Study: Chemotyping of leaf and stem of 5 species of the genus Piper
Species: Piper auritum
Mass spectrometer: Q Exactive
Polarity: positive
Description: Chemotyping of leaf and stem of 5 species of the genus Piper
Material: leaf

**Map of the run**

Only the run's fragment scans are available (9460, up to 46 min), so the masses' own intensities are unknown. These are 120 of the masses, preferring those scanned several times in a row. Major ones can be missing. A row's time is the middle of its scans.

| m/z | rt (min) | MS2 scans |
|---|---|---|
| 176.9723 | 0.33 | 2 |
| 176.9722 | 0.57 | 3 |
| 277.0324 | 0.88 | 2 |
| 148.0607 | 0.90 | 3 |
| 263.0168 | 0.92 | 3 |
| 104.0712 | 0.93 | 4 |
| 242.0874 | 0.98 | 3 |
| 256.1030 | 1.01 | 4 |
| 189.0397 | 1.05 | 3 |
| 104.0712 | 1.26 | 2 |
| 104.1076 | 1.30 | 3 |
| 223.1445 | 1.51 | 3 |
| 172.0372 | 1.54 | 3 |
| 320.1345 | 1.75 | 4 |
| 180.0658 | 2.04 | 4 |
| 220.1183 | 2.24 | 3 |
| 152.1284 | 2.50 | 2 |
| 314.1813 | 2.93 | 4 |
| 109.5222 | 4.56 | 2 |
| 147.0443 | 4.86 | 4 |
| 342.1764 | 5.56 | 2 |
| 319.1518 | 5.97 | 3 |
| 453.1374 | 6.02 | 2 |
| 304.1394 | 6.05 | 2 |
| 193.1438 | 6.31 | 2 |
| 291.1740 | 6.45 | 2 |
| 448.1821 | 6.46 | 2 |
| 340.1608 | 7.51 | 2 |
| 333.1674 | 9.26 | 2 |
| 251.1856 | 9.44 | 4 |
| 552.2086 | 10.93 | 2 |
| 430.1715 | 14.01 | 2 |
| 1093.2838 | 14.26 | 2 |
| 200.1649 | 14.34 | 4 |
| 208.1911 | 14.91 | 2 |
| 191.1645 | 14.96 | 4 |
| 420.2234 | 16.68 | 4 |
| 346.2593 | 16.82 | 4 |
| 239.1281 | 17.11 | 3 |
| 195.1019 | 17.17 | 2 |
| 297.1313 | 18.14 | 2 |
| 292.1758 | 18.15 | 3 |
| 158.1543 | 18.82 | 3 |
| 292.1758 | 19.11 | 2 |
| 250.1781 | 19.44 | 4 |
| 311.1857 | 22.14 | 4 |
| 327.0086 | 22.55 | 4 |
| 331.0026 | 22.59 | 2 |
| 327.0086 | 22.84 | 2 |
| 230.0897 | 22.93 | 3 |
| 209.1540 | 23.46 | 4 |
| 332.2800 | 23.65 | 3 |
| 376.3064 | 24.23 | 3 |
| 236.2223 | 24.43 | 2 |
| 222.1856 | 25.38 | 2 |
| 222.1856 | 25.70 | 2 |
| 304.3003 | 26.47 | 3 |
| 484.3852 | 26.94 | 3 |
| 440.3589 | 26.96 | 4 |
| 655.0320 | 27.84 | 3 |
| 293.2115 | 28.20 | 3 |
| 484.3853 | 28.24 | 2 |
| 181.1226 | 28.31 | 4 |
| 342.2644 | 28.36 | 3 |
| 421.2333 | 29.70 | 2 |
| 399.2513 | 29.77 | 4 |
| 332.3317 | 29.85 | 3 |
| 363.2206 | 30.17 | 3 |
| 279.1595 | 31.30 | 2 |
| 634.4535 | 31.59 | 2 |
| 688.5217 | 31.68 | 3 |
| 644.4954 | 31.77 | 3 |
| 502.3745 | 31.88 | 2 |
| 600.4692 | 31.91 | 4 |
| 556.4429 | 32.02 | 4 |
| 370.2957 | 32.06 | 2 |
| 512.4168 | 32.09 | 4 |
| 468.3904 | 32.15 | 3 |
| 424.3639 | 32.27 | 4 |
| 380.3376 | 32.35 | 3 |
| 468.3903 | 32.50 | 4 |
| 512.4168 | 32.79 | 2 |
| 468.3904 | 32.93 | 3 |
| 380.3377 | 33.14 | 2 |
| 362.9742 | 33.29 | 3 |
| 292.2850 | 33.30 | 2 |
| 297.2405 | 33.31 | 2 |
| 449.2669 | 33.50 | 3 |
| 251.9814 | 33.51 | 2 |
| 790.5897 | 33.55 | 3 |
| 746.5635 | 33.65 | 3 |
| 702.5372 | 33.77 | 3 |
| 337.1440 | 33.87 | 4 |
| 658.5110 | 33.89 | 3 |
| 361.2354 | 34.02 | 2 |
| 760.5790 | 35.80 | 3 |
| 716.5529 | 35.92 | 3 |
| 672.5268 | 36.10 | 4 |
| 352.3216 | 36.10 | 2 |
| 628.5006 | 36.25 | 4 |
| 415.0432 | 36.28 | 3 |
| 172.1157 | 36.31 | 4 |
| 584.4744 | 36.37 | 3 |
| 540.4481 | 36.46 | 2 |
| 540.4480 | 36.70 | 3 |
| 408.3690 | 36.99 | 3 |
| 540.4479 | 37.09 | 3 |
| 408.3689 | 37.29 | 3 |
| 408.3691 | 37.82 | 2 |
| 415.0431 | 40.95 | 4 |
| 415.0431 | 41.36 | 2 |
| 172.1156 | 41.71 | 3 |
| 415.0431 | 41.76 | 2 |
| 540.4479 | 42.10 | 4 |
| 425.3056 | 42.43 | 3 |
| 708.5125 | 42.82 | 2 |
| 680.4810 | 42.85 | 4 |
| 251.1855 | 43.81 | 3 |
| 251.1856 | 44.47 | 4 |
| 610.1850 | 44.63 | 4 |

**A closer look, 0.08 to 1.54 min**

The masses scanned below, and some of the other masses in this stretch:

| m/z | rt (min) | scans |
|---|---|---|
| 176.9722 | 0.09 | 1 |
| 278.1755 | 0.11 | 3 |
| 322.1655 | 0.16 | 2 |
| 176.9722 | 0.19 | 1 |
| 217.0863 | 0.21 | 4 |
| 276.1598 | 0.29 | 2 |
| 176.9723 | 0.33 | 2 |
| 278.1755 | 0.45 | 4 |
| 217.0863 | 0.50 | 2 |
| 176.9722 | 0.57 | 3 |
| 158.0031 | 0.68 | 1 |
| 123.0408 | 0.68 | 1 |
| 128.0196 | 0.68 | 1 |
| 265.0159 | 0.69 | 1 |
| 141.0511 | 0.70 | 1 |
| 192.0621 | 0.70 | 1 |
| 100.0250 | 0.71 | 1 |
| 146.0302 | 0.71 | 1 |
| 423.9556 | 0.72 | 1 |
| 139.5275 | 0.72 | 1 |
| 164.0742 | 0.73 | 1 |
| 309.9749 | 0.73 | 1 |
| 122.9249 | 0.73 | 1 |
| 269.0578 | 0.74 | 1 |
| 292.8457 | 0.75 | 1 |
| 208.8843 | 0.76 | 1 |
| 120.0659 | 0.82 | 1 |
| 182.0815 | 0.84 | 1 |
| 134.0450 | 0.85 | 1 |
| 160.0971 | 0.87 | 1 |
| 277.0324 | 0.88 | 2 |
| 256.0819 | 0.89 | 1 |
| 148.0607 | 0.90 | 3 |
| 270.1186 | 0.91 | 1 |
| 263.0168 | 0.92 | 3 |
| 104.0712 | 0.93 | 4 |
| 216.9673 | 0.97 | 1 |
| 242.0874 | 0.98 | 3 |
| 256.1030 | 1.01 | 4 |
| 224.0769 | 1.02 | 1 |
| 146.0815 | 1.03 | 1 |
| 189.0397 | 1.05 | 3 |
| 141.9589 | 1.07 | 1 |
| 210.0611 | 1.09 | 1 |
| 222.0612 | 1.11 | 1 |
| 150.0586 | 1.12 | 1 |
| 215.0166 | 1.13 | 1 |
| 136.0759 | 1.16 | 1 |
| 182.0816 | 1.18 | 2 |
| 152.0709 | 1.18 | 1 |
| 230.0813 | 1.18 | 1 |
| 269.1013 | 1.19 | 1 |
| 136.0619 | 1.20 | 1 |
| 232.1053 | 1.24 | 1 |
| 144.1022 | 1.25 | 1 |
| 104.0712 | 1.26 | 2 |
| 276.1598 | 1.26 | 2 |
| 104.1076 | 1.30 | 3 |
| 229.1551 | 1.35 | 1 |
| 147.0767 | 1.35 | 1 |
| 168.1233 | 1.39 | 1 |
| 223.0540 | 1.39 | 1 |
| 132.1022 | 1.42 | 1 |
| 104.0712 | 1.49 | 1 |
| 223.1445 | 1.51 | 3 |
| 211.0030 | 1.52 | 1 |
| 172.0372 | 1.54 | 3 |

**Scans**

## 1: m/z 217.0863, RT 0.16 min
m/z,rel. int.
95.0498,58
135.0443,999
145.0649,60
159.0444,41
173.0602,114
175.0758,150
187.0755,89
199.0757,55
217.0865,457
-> Ion formula C13H13O3+; adduct and structure open. Estimated probability 1.00. Class: Benzodioxoles.

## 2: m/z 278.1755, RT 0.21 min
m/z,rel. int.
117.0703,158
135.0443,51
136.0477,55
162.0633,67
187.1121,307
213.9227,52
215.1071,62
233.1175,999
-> Ion formula C16H24NO3+; adduct and structure open. Estimated probability 0.99.

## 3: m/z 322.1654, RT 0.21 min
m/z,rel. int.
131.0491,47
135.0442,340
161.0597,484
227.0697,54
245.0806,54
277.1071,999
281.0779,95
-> Ion formula C17H24NO5+; adduct and structure open. Estimated probability 0.99.

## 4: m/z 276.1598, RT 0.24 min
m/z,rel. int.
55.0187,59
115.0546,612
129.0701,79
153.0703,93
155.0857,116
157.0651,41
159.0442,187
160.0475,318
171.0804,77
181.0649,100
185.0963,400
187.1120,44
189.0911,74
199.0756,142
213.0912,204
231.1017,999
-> Ion formula C16H22NO3+; adduct and structure open. Estimated probability 0.99.

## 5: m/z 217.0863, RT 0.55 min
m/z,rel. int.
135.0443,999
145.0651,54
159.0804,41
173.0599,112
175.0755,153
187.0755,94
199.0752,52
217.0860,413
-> Ion formula C13H13O3+; adduct and structure open. Estimated probability 1.00. Class: Benzodioxoles.

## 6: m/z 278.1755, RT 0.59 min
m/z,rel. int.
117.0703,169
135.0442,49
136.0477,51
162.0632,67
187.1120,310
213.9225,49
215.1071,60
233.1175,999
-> Ion formula C16H24NO3+; adduct and structure open. Estimated probability 0.99.

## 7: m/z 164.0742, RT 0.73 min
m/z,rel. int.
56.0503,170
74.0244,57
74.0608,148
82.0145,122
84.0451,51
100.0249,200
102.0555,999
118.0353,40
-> [M]+, C6H14NO2S, C[S+](C)CCC(N)C(=O)O, S-methylmethionine [level 2] Stereochemistry is not determined. Compound class: Carboxylic acids and derivatives.

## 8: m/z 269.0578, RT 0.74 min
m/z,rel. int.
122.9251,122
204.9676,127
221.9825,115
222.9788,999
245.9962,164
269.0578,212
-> Reads as inorganic or metal-containing ion. Estimated probability 0.65.

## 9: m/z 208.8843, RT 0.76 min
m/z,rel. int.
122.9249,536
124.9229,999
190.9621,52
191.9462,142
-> Reads as inorganic or metal-containing ion. Estimated probability 0.80.

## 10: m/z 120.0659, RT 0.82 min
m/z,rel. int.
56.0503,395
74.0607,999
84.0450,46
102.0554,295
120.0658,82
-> C4H10NO3+; most likely C4H9NO3 as [M+H]+. No structure assigned. Estimated probability 1.00. Class: Carboxylic acids and derivatives.
Candidates for C4H9NO3 [M+H]+, with the chance of each:
threonine, CC(O)C(N)C(=O)O (16%)
not listed (84%)

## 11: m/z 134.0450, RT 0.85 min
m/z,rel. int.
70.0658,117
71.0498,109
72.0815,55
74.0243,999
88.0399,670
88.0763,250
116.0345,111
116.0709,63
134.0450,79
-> Neutral formula C4H7NO4 ([M+H]+); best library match Aspartic acid, SMILES NC(CC(=O)O)C(=O)O. A positional isomer or stereoisomer could give the same spectrum. Class: Carboxylic acids and derivatives.

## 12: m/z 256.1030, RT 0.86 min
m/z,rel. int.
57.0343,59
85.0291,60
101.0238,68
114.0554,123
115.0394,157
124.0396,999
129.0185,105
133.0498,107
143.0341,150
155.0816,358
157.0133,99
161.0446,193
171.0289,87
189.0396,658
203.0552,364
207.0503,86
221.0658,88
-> Ion formula C8H18NO8+; adduct and structure open. Estimated probability 1.00.

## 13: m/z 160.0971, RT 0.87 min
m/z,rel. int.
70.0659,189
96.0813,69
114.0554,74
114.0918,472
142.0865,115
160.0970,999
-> C7H14NO3+; most likely C7H13NO3 as [M+H]+. No structure assigned. Estimated probability 0.97. Class: Carboxylic acids and derivatives.
Candidates for C7H13NO3 [M+H]+, with the chance of each:
Medicanine, O=C(O)C1CCN1CCCO (49%)
1-(2-hydroxyethyl)pyrrolidine-2-carboxylic acid, O=C(O)C1CCCN1CCO (6%)
not listed (45%)

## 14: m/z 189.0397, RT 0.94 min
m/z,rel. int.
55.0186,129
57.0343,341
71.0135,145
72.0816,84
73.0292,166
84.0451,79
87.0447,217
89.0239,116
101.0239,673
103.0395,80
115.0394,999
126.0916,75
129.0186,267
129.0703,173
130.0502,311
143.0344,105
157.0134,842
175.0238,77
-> Ion formula C7H9O6+; adduct and structure open. Estimated probability 1.00.

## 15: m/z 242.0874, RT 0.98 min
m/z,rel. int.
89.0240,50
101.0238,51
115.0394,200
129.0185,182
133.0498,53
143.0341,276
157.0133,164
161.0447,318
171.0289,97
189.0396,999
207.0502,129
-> C7H16NO8+; most likely C7H12O8 as [M+NH4]+. No structure assigned. Estimated probability 1.00.
Candidates for C7H12O8 [M+NH4]+, with the chance of each:
2,3,5-trihydroxy-4-methoxyhexanedioic acid, COC(C(O)C(=O)O)C(O)C(O)C(=O)O (7%)
3,4,5,6-tetrahydroxy-4-methoxyoxane-2-carboxylic acid, COC1(O)C(O)C(O)OC(C(=O)O)C1O (4%)
3,4,5,6-tetrahydroxy-3-methoxyoxane-2-carboxylic acid, COC1(O)C(C(=O)O)OC(O)C(O)C1O (4%)
2,3,4-trihydroxy-5-methoxyhexanedioic acid, COC(C(=O)O)C(O)C(O)C(O)C(=O)O (in silico) (3%)
not listed (82%)

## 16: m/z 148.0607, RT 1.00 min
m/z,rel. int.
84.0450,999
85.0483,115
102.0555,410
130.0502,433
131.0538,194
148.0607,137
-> Neutral formula C5H9NO4 ([M+H]+); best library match glutamic acid, SMILES NC(CCC(=O)O)C(=O)O. Class: Organic acids and derivatives > Carboxylic acids and derivatives.

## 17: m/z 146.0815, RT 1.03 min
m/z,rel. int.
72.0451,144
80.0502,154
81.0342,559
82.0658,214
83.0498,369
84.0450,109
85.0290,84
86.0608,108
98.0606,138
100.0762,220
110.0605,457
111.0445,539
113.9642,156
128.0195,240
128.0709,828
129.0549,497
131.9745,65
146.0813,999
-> Ion formula C6H12NO3+; adduct and structure open. Estimated probability 1.00.

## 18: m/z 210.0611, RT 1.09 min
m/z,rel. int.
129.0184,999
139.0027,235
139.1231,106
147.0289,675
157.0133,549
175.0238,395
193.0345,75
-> Level 2: Citric acid | C6H8O7 | [M+NH4]+ | C(C(=O)O)C(O)(CC(=O)O)C(=O)O. Belongs to Organic acids and derivatives > Carboxylic acids and derivatives.

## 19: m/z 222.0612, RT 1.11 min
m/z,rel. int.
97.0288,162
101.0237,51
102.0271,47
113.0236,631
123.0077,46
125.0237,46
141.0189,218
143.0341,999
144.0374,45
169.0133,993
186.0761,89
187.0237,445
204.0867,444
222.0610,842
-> C7H12NO7+; most likely C7H8O7 as [M+NH4]+. No structure assigned. Estimated probability 0.94.

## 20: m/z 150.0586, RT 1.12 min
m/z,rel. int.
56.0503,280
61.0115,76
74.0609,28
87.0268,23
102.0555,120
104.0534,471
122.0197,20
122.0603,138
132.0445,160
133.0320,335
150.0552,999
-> Neutral formula C5H11NO2S ([M+H]+); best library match Methionine, SMILES C(CC(N)C(=O)O)SC. (Organic acids and derivatives > Carboxylic acids and derivatives)

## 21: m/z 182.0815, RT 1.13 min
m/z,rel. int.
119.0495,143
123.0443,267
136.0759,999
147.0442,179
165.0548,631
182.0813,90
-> [M+H]+ of Tyrosine (C9H11NO3); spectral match. NC(Cc1ccc(O)cc1)C(=O)O. (Carboxylic acids and derivatives)

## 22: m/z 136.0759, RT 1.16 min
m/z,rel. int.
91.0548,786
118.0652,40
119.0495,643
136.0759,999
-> Ion formula C8H10NO+; adduct and structure open. May be an in-source fragment. Estimated probability 1.00.

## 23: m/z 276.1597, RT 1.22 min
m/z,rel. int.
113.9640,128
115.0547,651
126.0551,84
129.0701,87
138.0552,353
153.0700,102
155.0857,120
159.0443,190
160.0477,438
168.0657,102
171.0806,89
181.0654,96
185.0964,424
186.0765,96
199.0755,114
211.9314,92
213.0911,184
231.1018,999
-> Ion formula C16H22NO3+; adduct and structure open. Estimated probability 0.99.

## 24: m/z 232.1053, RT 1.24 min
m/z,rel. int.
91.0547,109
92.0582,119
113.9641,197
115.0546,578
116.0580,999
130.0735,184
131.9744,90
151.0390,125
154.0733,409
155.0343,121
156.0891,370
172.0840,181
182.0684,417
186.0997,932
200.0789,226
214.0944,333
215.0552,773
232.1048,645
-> Losses from the precursor: H2O to 214.0944, CH4O to 200.0789, CH2O2 to 186.0997, C2H4O2 to 172.0840. Ion formula C14H15O3+; adduct and structure open. The selected precursor is its M+1 isotope peak.

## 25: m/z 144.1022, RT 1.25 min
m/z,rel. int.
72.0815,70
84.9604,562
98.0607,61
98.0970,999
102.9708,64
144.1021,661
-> Ion formula C7H14NO2+; adduct and structure open. Estimated probability 1.00.

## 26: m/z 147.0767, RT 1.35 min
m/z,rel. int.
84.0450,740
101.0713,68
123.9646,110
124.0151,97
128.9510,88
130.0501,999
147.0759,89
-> Putatively Glutamine (C5H10N2O3, [M+H]+): NC(=O)CCC(N)C(=O)O. Belongs to Carboxylic acids and derivatives.

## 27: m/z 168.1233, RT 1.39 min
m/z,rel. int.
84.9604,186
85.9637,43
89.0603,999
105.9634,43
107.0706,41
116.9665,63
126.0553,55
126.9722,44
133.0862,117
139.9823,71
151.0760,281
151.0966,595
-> C6H18NO4+; most likely C6H14O4 as [M+NH4]+. No structure assigned. Estimated probability 0.99. Class: Organooxygen compounds.
Candidates for C6H14O4 [M+NH4]+, with the chance of each:
Triethylene glycol, OCCOCCOCCO (47%)
not listed (53%)

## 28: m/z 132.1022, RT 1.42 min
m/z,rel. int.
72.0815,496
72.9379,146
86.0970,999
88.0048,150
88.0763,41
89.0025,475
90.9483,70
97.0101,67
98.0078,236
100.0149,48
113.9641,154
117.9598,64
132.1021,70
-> C6H14NO2+; most likely C6H13NO2 as [M+H]+. No structure assigned. Estimated probability 0.93. Class: Carboxylic acids and derivatives.
Candidates for C6H13NO2 [M+H]+, with the chance of each:
Leucine, CC(C)CC(N)C(=O)O (12%)
Isoleucine, CCC(C)C(N)C(=O)O (6%)
Norleucine, CCCCC(N)C(=O)O (4%)
not listed (78%)

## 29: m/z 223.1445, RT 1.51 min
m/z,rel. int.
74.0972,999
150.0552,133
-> Ion formula C12H19N2O2+; adduct and structure open. Estimated probability 0.96.

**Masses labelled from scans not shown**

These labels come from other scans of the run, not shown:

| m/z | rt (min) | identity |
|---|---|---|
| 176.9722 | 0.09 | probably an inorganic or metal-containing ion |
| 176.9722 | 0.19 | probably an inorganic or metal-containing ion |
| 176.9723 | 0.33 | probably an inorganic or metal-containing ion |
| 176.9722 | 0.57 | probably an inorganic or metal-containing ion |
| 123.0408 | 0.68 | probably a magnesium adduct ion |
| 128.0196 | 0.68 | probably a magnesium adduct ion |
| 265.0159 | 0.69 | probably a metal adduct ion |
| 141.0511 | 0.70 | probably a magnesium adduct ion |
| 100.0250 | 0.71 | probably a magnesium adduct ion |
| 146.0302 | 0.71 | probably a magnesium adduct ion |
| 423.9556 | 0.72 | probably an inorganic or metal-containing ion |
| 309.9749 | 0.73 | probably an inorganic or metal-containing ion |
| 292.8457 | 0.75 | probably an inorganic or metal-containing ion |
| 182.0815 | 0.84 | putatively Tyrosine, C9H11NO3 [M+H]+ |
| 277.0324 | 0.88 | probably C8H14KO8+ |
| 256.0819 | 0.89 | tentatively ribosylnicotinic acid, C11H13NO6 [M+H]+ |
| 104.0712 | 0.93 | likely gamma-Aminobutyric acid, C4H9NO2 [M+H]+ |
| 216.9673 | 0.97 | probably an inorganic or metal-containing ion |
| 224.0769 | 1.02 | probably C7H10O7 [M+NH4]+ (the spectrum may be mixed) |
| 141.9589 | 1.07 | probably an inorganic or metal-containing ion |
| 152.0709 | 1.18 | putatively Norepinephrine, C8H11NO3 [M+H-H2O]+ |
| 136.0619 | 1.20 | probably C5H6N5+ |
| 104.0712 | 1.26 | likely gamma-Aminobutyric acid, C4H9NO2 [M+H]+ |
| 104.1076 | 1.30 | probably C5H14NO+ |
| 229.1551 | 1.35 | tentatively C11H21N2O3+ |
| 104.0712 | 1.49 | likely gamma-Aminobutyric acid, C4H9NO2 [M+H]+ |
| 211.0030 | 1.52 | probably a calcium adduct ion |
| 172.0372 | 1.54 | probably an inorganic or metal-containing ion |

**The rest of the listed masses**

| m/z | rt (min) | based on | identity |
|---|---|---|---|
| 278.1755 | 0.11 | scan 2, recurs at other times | C16H24NO3+ (perhaps background, or a peak's tail) |
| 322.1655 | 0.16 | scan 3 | C17H24NO5+ |
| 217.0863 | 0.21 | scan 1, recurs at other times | C13H13O3+ (perhaps background, or a peak's tail) |
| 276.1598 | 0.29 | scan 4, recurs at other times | C16H22NO3+ (perhaps background, or a peak's tail) |
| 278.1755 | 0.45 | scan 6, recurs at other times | C16H24NO3+ (perhaps background, or a peak's tail) |
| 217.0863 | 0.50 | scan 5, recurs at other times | C13H13O3+ (perhaps background, or a peak's tail) |
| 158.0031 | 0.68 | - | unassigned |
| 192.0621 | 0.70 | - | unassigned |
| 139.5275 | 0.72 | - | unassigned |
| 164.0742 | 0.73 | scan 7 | putatively S-methylmethionine, C6H14NO2S [M]+ |
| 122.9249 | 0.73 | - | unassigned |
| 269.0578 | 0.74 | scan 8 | probably an inorganic or metal-containing ion |
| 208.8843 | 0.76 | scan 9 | probably an inorganic or metal-containing ion |
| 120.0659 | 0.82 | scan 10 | probably C4H9NO3 [M+H]+ |
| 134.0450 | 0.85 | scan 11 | putatively Aspartic acid, C4H7NO4 [M+H]+ |
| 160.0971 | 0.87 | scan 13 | probably C7H13NO3 [M+H]+ |
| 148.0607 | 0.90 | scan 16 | putatively glutamic acid, C5H9NO4 [M+H]+ |
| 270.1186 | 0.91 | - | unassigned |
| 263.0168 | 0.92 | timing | probably [M+K]+ of the molecule that gives 242.0874 (C7H12O8) |
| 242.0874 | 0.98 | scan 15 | probably C7H12O8 [M+NH4]+ |
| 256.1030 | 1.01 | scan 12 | C8H18NO8+ |
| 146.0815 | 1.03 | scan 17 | C6H12NO3+ |
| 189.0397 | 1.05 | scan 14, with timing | probably [M+H-2H2O]+ of the molecule that gives 242.0874 (C7H12O8) |
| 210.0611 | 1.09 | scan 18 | putatively Citric acid, C6H8O7 [M+NH4]+ |
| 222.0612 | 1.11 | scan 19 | probably C7H8O7 [M+NH4]+ |
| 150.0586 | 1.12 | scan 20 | putatively Methionine, C5H11NO2S [M+H]+ |
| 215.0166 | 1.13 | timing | probably [M+Na]+ of the molecule that gives 210.0611 (putatively Citric acid) |
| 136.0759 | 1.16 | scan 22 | C8H10NO+ |
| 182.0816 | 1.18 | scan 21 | putatively Tyrosine, C9H11NO3 [M+H]+ |
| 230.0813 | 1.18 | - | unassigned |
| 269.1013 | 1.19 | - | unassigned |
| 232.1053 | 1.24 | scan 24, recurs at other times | perhaps an isotope peak of C14H15O3+ (perhaps background, or a peak's tail) |
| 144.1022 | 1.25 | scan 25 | C7H14NO2+ |
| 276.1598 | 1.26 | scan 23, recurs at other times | C16H22NO3+ (perhaps background, or a peak's tail) |
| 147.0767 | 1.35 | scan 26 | putatively Glutamine, C5H10N2O3 [M+H]+ |
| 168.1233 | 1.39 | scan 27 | probably C6H14O4 [M+NH4]+ |
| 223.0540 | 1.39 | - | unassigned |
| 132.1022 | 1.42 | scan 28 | probably C6H13NO2 [M+H]+ |
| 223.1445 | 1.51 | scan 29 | C12H19N2O2+ |

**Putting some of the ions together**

- At 0.98 min, 3 masses probably come from one molecule, C7H12O8: 242.0874 [M+NH4]+, 263.0168 [M+K]+ and 189.0397 [M+H-2H2O]+.
- At 1.09 min, 2 masses probably come from one molecule, putatively Citric acid (C6H8O7): 210.0611 [M+NH4]+ and 215.0166 [M+Na]+.